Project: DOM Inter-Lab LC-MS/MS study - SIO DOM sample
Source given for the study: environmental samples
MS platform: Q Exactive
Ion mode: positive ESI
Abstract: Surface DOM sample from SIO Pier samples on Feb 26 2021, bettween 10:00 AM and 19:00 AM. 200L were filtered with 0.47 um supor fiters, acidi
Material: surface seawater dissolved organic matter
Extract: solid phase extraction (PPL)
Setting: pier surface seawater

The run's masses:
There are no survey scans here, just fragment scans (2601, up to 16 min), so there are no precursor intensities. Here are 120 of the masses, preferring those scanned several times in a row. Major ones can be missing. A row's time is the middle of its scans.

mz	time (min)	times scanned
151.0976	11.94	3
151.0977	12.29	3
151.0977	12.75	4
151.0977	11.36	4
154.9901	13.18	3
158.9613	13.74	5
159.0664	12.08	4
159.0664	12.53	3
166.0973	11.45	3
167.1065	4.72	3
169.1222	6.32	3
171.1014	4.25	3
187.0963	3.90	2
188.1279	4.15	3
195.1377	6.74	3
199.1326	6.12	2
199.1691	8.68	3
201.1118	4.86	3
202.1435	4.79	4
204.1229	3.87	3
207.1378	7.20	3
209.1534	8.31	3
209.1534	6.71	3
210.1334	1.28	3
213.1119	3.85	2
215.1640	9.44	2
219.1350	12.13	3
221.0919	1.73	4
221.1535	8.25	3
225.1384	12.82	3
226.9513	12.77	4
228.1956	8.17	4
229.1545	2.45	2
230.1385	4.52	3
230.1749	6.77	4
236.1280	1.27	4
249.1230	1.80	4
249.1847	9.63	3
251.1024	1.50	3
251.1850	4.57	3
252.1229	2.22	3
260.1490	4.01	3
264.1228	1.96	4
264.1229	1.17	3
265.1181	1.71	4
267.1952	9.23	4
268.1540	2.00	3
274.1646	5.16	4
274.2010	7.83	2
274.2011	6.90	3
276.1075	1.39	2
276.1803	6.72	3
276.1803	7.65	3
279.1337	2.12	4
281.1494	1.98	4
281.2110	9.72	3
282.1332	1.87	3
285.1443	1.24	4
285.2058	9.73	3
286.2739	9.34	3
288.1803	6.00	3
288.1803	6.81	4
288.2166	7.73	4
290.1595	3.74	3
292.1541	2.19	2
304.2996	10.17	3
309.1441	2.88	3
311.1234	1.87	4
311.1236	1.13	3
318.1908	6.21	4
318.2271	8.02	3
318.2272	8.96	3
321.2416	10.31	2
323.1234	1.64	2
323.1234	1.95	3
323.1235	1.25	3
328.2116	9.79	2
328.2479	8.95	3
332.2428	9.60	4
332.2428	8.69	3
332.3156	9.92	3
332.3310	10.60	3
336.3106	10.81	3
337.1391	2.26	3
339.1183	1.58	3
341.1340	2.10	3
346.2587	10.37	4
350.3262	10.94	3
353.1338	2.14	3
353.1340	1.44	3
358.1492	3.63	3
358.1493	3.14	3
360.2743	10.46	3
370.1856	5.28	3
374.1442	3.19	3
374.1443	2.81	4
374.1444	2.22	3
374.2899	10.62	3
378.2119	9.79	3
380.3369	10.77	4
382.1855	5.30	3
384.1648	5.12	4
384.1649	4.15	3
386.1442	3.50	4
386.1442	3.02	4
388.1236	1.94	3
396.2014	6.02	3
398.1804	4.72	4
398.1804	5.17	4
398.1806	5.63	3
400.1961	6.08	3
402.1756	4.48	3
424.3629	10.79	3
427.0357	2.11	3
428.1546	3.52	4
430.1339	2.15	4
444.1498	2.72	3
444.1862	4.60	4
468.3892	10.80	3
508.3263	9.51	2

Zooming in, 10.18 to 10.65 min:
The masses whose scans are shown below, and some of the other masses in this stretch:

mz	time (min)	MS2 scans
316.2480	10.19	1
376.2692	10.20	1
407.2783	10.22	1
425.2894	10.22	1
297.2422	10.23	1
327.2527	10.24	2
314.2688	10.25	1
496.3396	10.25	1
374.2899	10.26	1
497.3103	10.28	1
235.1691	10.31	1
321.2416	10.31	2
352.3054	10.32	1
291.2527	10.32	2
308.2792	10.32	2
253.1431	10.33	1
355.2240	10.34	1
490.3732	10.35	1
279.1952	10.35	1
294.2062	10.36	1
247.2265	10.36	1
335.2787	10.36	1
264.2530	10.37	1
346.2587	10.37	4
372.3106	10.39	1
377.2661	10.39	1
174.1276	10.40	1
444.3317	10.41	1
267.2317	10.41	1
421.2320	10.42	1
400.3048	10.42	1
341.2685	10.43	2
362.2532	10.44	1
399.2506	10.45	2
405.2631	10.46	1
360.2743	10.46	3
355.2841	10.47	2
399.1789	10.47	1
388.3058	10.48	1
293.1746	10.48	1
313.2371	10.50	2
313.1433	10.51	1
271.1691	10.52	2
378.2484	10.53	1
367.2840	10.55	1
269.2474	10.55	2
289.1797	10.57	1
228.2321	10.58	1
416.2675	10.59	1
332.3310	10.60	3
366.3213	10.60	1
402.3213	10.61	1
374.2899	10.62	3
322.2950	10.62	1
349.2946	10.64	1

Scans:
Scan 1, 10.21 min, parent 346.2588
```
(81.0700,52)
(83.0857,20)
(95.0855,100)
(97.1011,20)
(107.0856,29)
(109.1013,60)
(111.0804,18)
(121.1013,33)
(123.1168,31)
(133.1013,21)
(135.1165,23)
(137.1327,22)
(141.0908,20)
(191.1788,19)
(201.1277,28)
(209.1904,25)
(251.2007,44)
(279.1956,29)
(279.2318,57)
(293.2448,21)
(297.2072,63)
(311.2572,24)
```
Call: Likely formula C18H32O5 ([M+NH4]+, ion C18H36NO5+).
Annotated peaks: 81.0700: C6H9+; 83.0857: C6H11+; 95.0855: C7H11+; 97.1011: C7H13+; 107.0856: C8H11+; 109.1013: C8H13+; 111.0804: C7H11O+; 123.1168: C9H15+; 133.1013: C10H13+; 135.1165: C10H15+; 137.1327: C10H17+; 141.0908: C8H13O2+; 209.1904: C14H25O+; 251.2007: C16H27O2+; 279.1956: C17H27O3+

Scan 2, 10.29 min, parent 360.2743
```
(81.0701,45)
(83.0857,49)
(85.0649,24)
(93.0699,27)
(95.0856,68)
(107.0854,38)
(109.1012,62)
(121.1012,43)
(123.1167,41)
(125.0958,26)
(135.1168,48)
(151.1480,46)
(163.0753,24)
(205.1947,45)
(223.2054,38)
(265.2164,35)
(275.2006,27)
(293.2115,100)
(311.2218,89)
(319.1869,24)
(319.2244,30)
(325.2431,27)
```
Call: Tentative formulas, best first: C19H38NO5+, score 0.73. Assuming C19H38NO5+: peaks explained: 311.2218 C18H31O4+, 293.2115 C18H29O3+, 275.2006 C18H27O2+, 265.2164 C17H29O2+, 223.2054 C15H27O+, 163.0753 C10H11O2+, 151.1480 C11H19+, 135.1168 C10H15+, 125.0958 C8H13O+, 123.1167 C9H15+, 109.1012 C8H13+, 107.0854 C8H11+, 95.0856 C7H11+, 93.0699 C7H9+, 85.0649 C5H9O+, 83.0857 C6H11+, 81.0701 C6H9+.

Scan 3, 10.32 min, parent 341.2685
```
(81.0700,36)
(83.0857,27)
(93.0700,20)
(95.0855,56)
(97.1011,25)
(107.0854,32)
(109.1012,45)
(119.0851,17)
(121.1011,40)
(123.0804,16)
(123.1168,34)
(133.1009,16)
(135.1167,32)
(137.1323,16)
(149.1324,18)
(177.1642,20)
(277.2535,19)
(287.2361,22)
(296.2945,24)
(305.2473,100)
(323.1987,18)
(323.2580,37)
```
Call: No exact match. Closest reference: FA 18:2;O3 ([M+H-H2O]+ 311.2217), shifted by +30.0470 (+C2H6). (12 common, 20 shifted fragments) That gives C20H37O4+. The link is tentative.
Annotated peaks: 81.0700: C6H9+; 83.0857: C6H11+; 93.0700: C7H9+; 95.0855: C7H11+; 97.1011: C7H13+; 107.0854: C8H11+; 109.1012: C8H13+; 119.0851: C9H11+; 123.1168: C9H15+; 133.1009: C10H13+; 135.1167: C10H15+; 137.1323: C10H17+; 149.1324: C11H17+; 177.1642: C13H21+; 287.2361: C20H31O+; 305.2473: C20H33O2+; 323.2580: C20H35O3+

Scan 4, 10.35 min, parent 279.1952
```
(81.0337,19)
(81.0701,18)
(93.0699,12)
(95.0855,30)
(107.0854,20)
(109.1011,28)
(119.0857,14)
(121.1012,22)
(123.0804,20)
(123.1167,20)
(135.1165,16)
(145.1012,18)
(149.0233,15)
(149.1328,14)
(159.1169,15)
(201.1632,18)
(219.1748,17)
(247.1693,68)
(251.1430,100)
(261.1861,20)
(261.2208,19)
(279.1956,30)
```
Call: Composition C17H27O3+; not identified further.
Annotated peaks: 81.0337: C5H5O+; 81.0701: C6H9+; 93.0699: C7H9+; 95.0855: C7H11+; 107.0854: C8H11+; 109.1011: C8H13+; 119.0857: C9H11+; 123.1167: C9H15+; 135.1165: C10H15+; 145.1012: C11H13+; 149.1328: C11H17+; 159.1169: C12H15+; 201.1632: C15H21+; 219.1748: C15H23O+; 247.1693: C16H23O2+; 279.1956: C17H27O3+ (precursor)

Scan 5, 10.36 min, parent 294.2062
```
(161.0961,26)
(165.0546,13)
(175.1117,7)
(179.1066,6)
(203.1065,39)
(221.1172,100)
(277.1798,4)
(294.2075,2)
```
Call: Composition C17H28NO3+; not identified further.
Annotated peaks: 161.0961: C11H13O+; 165.0546: C9H9O3+; 175.1117: C12H15O+; 179.1066: C11H15O2+; 221.1172: C13H17O3+; 277.1798: C17H25O3+; 294.2075: C17H28NO3+ (precursor)

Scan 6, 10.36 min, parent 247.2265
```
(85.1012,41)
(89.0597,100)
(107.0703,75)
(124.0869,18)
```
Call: Tentatively 2-(2-decoxyethoxy)ethanol, CCCCCCCCCCOCCOCCO or a related isomer (C14H30O3, [M+H]+).
Annotated peaks: 85.1012: C6H13+; 107.0703: C4H11O3+

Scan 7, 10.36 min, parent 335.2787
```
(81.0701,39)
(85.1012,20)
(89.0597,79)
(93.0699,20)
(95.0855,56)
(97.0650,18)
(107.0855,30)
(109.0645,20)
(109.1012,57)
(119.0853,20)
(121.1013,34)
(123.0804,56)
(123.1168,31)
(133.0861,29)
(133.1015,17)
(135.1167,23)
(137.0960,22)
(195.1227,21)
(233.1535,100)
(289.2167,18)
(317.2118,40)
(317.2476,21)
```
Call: Likely formula C18H38O5 ([M+H]+, ion C18H39O5+).
Annotated peaks: 81.0701: C6H9+; 85.1012: C6H13+; 93.0699: C7H9+; 95.0855: C7H11+; 97.0650: C6H9O+; 107.0855: C8H11+; 109.0645: C7H9O+; 109.1012: C8H13+; 119.0853: C9H11+; 123.1168: C9H15+; 133.1015: C10H13+; 135.1167: C10H15+; 137.0960: C9H13O+; 195.1227: C8H19O5+
Possible structures for C18H38O5 [M+H]+ (probability): 2-[2-[2-(2-decoxyethoxy)ethoxy]ethoxy]ethanol, CCCCCCCCCCOCCOCCOCCOCCO (0.28); something else (0.72)

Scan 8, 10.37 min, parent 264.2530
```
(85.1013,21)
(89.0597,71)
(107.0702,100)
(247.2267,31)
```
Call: Appears at about the same time as scan 6, and the two masses fit one molecule, C14H30O3, as [M+H]+ there and [M+NH4]+ here. That would make the ion C14H34NO3+.
Annotated peaks: 85.1013: C6H13+; 107.0702: C4H11O3+; 247.2267: C14H31O3+
Possible structures for C14H30O3 [M+NH4]+ (probability): 2-(2-decoxyethoxy)ethanol, CCCCCCCCCCOCCOCCO (0.30); 2-[2-(8-methylnonoxy)ethoxy]ethanol, CC(C)CCCCCCCOCCOCCO (0.07); something else (0.63)

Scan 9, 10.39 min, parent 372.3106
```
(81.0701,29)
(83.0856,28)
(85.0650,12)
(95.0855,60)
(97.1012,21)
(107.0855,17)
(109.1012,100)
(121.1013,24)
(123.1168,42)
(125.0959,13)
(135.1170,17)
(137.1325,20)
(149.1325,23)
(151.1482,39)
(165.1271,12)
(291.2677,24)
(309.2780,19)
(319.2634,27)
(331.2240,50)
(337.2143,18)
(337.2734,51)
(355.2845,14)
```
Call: Likely formula C21H38O4 ([M+NH4]+, ion C21H42NO4+).
Annotated peaks: 81.0701: C6H9+; 83.0856: C6H11+; 85.0650: C5H9O+; 95.0855: C7H11+; 97.1012: C7H13+; 107.0855: C8H11+; 109.1012: C8H13+; 123.1168: C9H15+; 125.0959: C8H13O+; 135.1170: C10H15+; 137.1325: C10H17+; 149.1325: C11H17+; 151.1482: C11H19+; 165.1271: C11H17O+; 291.2677: C20H35O+; 309.2780: C20H37O2+; 319.2634: C21H35O2+; 337.2734: C21H37O3+; 355.2845: C21H39O4+

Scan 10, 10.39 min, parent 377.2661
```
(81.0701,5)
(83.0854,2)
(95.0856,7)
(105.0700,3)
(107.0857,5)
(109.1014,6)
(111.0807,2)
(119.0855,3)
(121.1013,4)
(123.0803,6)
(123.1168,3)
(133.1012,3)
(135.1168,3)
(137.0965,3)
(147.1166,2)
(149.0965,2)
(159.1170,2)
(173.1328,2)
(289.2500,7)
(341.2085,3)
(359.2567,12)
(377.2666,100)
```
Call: Comes out with scan 9, and the two masses fit one molecule, C21H38O4, as [M+NH4]+ there and [M+Na]+ here. That would make the ion C21H38NaO4+.
Annotated peaks: 81.0701: C6H9+; 83.0854: C6H11+; 95.0856: C7H11+; 105.0700: C8H9+; 107.0857: C8H11+; 109.1014: C8H13+; 111.0807: C7H11O+; 119.0855: C9H11+; 123.1168: C9H15+; 133.1012: C10H13+; 135.1168: C10H15+; 137.0965: C9H13O+; 147.1166: C11H15+; 149.0965: C10H13O+; 159.1170: C12H15+; 173.1328: C13H17+; 289.2500: C18H34NaO+; 359.2567: C21H36NaO3+; 377.2666: C21H38NaO4+ (precursor)

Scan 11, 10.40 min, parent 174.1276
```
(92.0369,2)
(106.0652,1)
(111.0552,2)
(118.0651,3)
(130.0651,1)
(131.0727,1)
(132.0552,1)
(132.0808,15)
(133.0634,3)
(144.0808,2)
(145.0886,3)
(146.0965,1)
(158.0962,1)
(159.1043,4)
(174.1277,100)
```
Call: [M+H]+ of C12H15N, probably 2,2,4-Trimethyl-1,2-dihydroquinoline, CC1=CC(C)(C)Nc2ccccc21.
Annotated peaks: 118.0651: C8H8N+; 132.0808: C9H10N+; 144.0808: C10H10N+; 145.0886: C10H11N+•; 146.0965: C10H12N+; 158.0962: C11H12N+; 159.1043: C11H13N+•; 174.1277: C12H16N+ (precursor)
Possible structures for C12H15N [M+H]+ (probability): 2,2,4-Trimethyl-1,2-dihydroquinoline, CC1=CC(C)(C)Nc2ccccc21 (0.84); something else (0.16)

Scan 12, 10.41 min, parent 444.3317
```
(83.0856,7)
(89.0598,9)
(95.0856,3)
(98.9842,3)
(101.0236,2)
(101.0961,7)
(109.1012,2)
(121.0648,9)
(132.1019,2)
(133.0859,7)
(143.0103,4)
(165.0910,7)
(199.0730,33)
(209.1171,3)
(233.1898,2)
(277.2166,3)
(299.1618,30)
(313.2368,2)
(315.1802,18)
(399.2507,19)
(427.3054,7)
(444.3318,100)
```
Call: Composition C24H46NO6+; not identified further.

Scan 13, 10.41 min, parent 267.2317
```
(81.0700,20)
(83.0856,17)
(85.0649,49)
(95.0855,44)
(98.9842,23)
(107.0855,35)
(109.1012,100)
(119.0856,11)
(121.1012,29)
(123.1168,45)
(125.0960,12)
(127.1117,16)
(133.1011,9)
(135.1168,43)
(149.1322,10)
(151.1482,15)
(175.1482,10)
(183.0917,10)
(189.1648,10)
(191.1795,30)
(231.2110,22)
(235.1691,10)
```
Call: Likely formula C17H30O2 ([M+H]+, ion C17H31O2+).
Annotated peaks: 81.0700: C6H9+; 83.0856: C6H11+; 85.0649: C5H9O+; 95.0855: C7H11+; 107.0855: C8H11+; 109.1012: C8H13+; 119.0856: C9H11+; 123.1168: C9H15+; 125.0960: C8H13O+; 127.1117: C8H15O+; 133.1011: C10H13+; 135.1168: C10H15+; 149.1322: C11H17+; 151.1482: C11H19+; 191.1795: C14H23+; 231.2110: C17H27+

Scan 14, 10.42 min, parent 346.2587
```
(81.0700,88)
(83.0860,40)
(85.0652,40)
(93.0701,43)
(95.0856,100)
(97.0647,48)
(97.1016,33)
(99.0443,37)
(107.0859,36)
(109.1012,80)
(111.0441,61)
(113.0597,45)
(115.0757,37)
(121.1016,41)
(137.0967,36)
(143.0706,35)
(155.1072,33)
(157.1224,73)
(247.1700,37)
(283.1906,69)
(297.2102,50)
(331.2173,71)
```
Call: Tentative formulas, best first: C18H36NO5+, score 0.75. Assuming C18H36NO5+: assigned ions: 283.1906 C16H27O4+, 247.1700 C16H23O2+, 157.1224 C9H17O2+, 155.1072 C9H15O2+, 143.0706 C7H11O3+, 137.0967 C9H13O+, 115.0757 C6H11O2+, 113.0597 C6H9O2+, 111.0441 C6H7O2+, 109.1012 C8H13+, 107.0859 C8H11+, 99.0443 C5H7O2+, 97.1016 C7H13+, 97.0647 C6H9O+, 95.0856 C7H11+, 93.0701 C7H9+, 85.0652 C5H9O+, 83.0860 C6H11+, 81.0700 C6H9+.

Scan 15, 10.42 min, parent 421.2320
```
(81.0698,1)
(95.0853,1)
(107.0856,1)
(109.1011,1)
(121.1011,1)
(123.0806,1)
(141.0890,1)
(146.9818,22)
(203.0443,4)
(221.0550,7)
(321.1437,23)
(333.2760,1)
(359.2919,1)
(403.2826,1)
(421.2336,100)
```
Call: Likely formula C18H39O7P ([M+Na]+, ion C18H39NaO7P+).
Annotated peaks: 141.0890: C6H14NaO2+; 146.9818: C2H5NaO4P+; 203.0443: C6H13NaO4P+; 221.0550: C6H15NaO5P+; 321.1437: C12H27NaO6P+; 421.2336: C18H39NaO7P+ (precursor)
Possible structures for C18H39O7P [M+Na]+ (probability): Tri(butoxyethyl)phosphate, CCCCOCCOP(=O)(OCCOCCCC)OCCOCCCC (0.17); something else (0.83)

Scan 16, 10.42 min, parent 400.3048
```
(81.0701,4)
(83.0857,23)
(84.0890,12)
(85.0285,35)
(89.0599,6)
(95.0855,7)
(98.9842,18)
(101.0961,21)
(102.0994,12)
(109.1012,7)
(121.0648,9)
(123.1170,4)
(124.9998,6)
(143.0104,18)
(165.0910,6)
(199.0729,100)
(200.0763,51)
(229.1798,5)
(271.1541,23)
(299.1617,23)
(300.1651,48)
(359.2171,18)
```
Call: Likely formula C22H38O5 ([M+NH4]+, ion C22H42NO5+). Some main peaks are unassigned, so the spectrum may be mixed.

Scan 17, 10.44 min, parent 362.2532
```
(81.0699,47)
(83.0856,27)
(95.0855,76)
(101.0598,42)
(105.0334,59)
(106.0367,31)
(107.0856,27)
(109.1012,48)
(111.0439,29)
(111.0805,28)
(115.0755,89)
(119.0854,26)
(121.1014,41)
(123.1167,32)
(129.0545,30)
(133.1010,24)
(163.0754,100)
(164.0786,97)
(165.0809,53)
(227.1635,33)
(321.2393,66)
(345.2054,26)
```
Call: Fragments with one fitting formula: 133.1010 C10H13+, 129.0545 C6H9O3+, 123.1167 C9H15+, 119.0854 C9H11+, 115.0755 C6H11O2+, 111.0805 C7H11O+, 111.0439 C6H7O2+, 109.1012 C8H13+, 107.0856 C8H11+, 101.0598 C5H9O2+, 95.0855 C7H11+, 83.0856 C6H11+, 81.0699 C6H9+.

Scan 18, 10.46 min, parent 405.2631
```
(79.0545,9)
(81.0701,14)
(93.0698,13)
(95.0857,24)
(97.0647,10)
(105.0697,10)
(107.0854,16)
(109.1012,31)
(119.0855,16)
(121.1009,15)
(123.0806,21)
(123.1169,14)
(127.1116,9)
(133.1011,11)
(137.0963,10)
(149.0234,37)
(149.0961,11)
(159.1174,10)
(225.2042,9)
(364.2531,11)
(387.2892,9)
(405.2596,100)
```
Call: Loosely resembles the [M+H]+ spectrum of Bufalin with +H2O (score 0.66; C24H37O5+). Tentative formulas, best first: C24H37O5+, score 0.86. Top candidate: [M+H]+ of C24H36O5. Assuming C24H37O5+: peaks explained: 159.1174 C12H15+, 149.0961 C10H13O+, 149.0234 C8H5O3+, 137.0963 C9H13O+, 133.1011 C10H13+, 127.1116 C8H15O+, 123.1169 C9H15+, 119.0855 C9H11+, 109.1012 C8H13+, 107.0854 C8H11+, 105.0697 C8H9+, 97.0647 C6H9O+, 95.0857 C7H11+, 93.0698 C7H9+, 81.0701 C6H9+, 79.0545 C6H7+.

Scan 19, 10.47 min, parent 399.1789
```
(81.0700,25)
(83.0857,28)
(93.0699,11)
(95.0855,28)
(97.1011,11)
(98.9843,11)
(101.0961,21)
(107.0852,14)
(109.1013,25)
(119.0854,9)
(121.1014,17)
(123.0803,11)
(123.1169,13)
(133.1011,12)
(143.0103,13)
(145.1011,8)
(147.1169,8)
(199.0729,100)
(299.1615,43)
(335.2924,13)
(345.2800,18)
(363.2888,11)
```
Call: Fragments with one fitting formula: 147.1169 C11H15+, 145.1011 C11H13+, 133.1011 C10H13+, 123.1169 C9H15+, 119.0854 C9H11+, 109.1013 C8H13+, 107.0852 C8H11+, 101.0961 C6H13O+, 97.1011 C7H13+, 95.0855 C7H11+, 93.0699 C7H9+, 83.0857 C6H11+, 81.0700 C6H9+.

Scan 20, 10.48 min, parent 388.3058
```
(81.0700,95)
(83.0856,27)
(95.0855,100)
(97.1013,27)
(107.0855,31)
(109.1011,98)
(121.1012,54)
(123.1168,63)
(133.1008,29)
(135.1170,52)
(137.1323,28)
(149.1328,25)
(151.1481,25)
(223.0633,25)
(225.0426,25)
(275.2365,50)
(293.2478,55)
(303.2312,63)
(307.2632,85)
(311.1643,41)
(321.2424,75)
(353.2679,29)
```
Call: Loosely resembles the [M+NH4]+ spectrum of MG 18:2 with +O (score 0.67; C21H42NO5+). Precursor loses H2O + NH3 to 353.2679. Fragments with one fitting formula: 151.1481 C11H19+, 149.1328 C11H17+, 137.1323 C10H17+, 135.1170 C10H15+, 133.1008 C10H13+, 123.1168 C9H15+, 109.1011 C8H13+, 107.0855 C8H11+, 97.1013 C7H13+, 95.0855 C7H11+, 83.0856 C6H11+, 81.0700 C6H9+.

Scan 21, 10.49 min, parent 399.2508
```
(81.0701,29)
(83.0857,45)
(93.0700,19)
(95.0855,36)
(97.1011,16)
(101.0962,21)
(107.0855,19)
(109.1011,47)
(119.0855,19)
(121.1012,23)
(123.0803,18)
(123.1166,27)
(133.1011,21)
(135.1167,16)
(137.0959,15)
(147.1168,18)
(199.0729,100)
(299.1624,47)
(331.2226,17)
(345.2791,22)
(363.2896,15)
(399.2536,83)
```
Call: Elutes with scan 15, and the two masses fit one molecule, C18H39O7P, as [M+Na]+ there and [M+H]+ here. Going by this scan only: Tentative formulas, best first: C18H40O7P+, score 0.77. Top candidate: [M+H]+ of C18H39O7P. Assuming C18H40O7P+: assigned ions: 299.1624 C12H28O6P+, 199.0729 C6H16O5P+, 147.1168 C11H15+, 137.0959 C9H13O+, 135.1167 C10H15+, 133.1011 C10H13+, 123.1166 C9H15+, 119.0855 C9H11+, 109.1011 C8H13+, 107.0855 C8H11+, 101.0962 C6H13O+, 97.1011 C7H13+, 95.0855 C7H11+, 93.0700 C7H9+, 83.0857 C6H11+, 81.0701 C6H9+.

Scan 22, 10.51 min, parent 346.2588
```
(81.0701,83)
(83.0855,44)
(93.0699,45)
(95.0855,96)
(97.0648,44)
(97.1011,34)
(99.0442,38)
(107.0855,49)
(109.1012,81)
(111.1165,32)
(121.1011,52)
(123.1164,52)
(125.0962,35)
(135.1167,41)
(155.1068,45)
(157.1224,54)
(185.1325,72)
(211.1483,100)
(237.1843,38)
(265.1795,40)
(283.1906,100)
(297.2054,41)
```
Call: Tentative composition C18H36NO5+.
Annotated peaks: 81.0701: C6H9+; 83.0855: C6H11+; 93.0699: C7H9+; 95.0855: C7H11+; 97.0648: C6H9O+; 97.1011: C7H13+; 99.0442: C5H7O2+; 107.0855: C8H11+; 109.1012: C8H13+; 111.1165: C8H15+; 123.1164: C9H15+; 125.0962: C8H13O+; 135.1167: C10H15+; 155.1068: C9H15O2+; 157.1224: C9H17O2+; 185.1325: C14H17+; 237.1843: C15H25O2+; 265.1795: C16H25O3+; 283.1906: C16H27O4+; 297.2054: C17H29O4+

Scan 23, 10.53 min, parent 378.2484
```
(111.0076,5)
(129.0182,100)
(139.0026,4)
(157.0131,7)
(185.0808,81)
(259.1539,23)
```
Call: C18H32O7, seen as [M+NH4]+. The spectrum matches Tributyl citrate, CCCCOC(=O)CC(O)(CC(=O)OCCCC)C(=O)OCCCC (MSI level 2). Stereochemistry is not determined.
Annotated peaks: 111.0076: C5H3O3+; 129.0182: C5H5O4+; 157.0131: C6H5O5+; 185.0808: C9H13O4+; 259.1539: C13H23O5+

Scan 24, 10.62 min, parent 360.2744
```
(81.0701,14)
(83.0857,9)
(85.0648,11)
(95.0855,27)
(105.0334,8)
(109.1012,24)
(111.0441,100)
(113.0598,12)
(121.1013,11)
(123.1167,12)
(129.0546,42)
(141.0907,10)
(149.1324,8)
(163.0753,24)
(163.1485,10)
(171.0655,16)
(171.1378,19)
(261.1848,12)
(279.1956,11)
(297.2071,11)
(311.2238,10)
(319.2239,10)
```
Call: Tentative composition C19H38NO5+.
Annotated peaks: 81.0701: C6H9+; 83.0857: C6H11+; 85.0648: C5H9O+; 95.0855: C7H11+; 105.0334: C7H5O+; 109.1012: C8H13+; 111.0441: C6H7O2+; 113.0598: C6H9O2+; 123.1167: C9H15+; 129.0546: C6H9O3+; 141.0907: C8H13O2+; 149.1324: C11H17+; 163.0753: C10H11O2+; 163.1485: C12H19+; 171.0655: C8H11O4+; 171.1378: C10H19O2+; 261.1848: C17H25O2+; 279.1956: C17H27O3+

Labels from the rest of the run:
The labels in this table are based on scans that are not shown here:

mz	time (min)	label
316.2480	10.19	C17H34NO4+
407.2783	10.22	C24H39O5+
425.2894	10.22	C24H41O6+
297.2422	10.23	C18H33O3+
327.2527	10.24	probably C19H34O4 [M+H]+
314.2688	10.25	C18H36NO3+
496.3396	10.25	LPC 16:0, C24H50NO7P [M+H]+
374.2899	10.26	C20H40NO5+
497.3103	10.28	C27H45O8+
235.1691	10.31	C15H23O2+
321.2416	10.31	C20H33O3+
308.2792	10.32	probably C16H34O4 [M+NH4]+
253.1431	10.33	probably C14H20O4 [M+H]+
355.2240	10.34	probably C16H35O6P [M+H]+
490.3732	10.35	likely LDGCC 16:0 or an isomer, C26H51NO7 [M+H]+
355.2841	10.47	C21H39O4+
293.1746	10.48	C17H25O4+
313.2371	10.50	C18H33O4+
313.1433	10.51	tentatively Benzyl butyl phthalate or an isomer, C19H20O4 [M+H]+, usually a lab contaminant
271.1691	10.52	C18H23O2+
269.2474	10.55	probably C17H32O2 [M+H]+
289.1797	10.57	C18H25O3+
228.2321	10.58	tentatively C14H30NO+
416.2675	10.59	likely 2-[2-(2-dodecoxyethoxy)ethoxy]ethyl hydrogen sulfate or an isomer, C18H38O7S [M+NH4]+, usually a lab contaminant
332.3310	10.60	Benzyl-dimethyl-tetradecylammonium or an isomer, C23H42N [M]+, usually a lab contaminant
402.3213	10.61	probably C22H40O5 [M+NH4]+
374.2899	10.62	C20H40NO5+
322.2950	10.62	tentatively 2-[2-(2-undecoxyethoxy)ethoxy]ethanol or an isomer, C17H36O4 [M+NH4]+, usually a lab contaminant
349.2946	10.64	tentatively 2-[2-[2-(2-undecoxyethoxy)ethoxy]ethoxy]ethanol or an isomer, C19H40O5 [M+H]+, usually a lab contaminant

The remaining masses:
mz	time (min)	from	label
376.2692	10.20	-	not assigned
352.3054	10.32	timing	probably [M+NH4]+ of the molecule that gives 335.2787 (C18H38O5)
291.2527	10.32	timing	probably [M+H]+ of the molecule that gives 308.2792 (C16H34O4)
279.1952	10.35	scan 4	C17H27O3+
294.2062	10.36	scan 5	C17H28NO3+
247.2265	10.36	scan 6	tentatively 2-(2-decoxyethoxy)ethanol or an isomer, C14H30O3 [M+H]+, usually a lab contaminant
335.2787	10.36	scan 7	probably C18H38O5 [M+H]+
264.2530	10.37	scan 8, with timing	probably [M+NH4]+ of the molecule that gives 247.2265 (tentatively 2-(2-decoxyethoxy)ethanol or an isomer), usually a lab contaminant
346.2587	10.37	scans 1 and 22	probably C18H32O5 [M+NH4]+
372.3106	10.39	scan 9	probably C21H38O4 [M+NH4]+
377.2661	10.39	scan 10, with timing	probably [M+Na]+ of the molecule that gives 372.3106 (C21H38O4)
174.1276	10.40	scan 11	likely 2,2,4-Trimethyl-1,2-dihydroquinoline, C12H15N [M+H]+, usually a lab contaminant
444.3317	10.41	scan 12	probably C24H46NO6+
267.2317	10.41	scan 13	probably C17H30O2 [M+H]+
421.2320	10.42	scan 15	probably C18H39O7P [M+Na]+
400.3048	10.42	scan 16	probably C22H38O5 [M+NH4]+ (the spectrum may be mixed)
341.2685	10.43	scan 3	C20H37O4+
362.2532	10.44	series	likely an ethoxylated polymer, in a series 44.026 Da apart in neutral mass
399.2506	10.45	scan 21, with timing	probably [M+H]+ of the molecule that gives 421.2320 (C18H39O7P)
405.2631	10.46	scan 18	not assigned
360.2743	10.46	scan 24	tentatively C19H38NO5+
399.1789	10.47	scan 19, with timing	probably [M+K]+ of the molecule that gives 378.2484 (putatively Tributyl citrate), usually a lab contaminant
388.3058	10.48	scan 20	not assigned
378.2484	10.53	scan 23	putatively Tributyl citrate, C18H32O7 [M+NH4]+, usually a lab contaminant
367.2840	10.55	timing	probably [M+H-H2O]+ of the molecule that gives 402.3213 (C22H40O5)
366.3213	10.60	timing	probably [M+NH4]+ of the molecule that gives 349.2946 (C19H40O5), usually a lab contaminant

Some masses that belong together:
- At 10.32 min, 2 masses probably come from one molecule, C16H34O4: 308.2792 [M+NH4]+ and 291.2527 [M+H]+.
- At 10.36 min, 2 masses probably come from one molecule, tentatively 2-(2-decoxyethoxy)ethanol or an isomer (C14H30O3), usually a lab contaminant: 247.2265 [M+H]+ and 264.2530 [M+NH4]+.
- At 10.36 min, 2 masses probably come from one molecule, C18H38O5: 335.2787 [M+H]+ and 352.3054 [M+NH4]+.
- At 10.39 min, 2 masses probably come from one molecule, C21H38O4: 372.3106 [M+NH4]+ and 377.2661 [M+Na]+.
- At 10.42 min, 2 masses probably come from one molecule, C18H39O7P: 421.2320 [M+Na]+ and 399.2506 [M+H]+.
- At 10.53 min, 2 masses probably come from one molecule, putatively Tributyl citrate (C18H32O7), usually a lab contaminant: 378.2484 [M+NH4]+ and 399.1789 [M+K]+.
- At 10.61 min, 2 masses probably come from one molecule, C22H40O5: 402.3213 [M+NH4]+ and 367.2840 [M+H-H2O]+.
- At 10.64 min, 2 masses probably come from one molecule, tentatively 2-[2-[2-(2-undecoxyethoxy)ethoxy]ethoxy]ethanol or an isomer (C19H40O5), usually a lab contaminant: 349.2946 [M+H]+ and 366.3213 [M+NH4]+.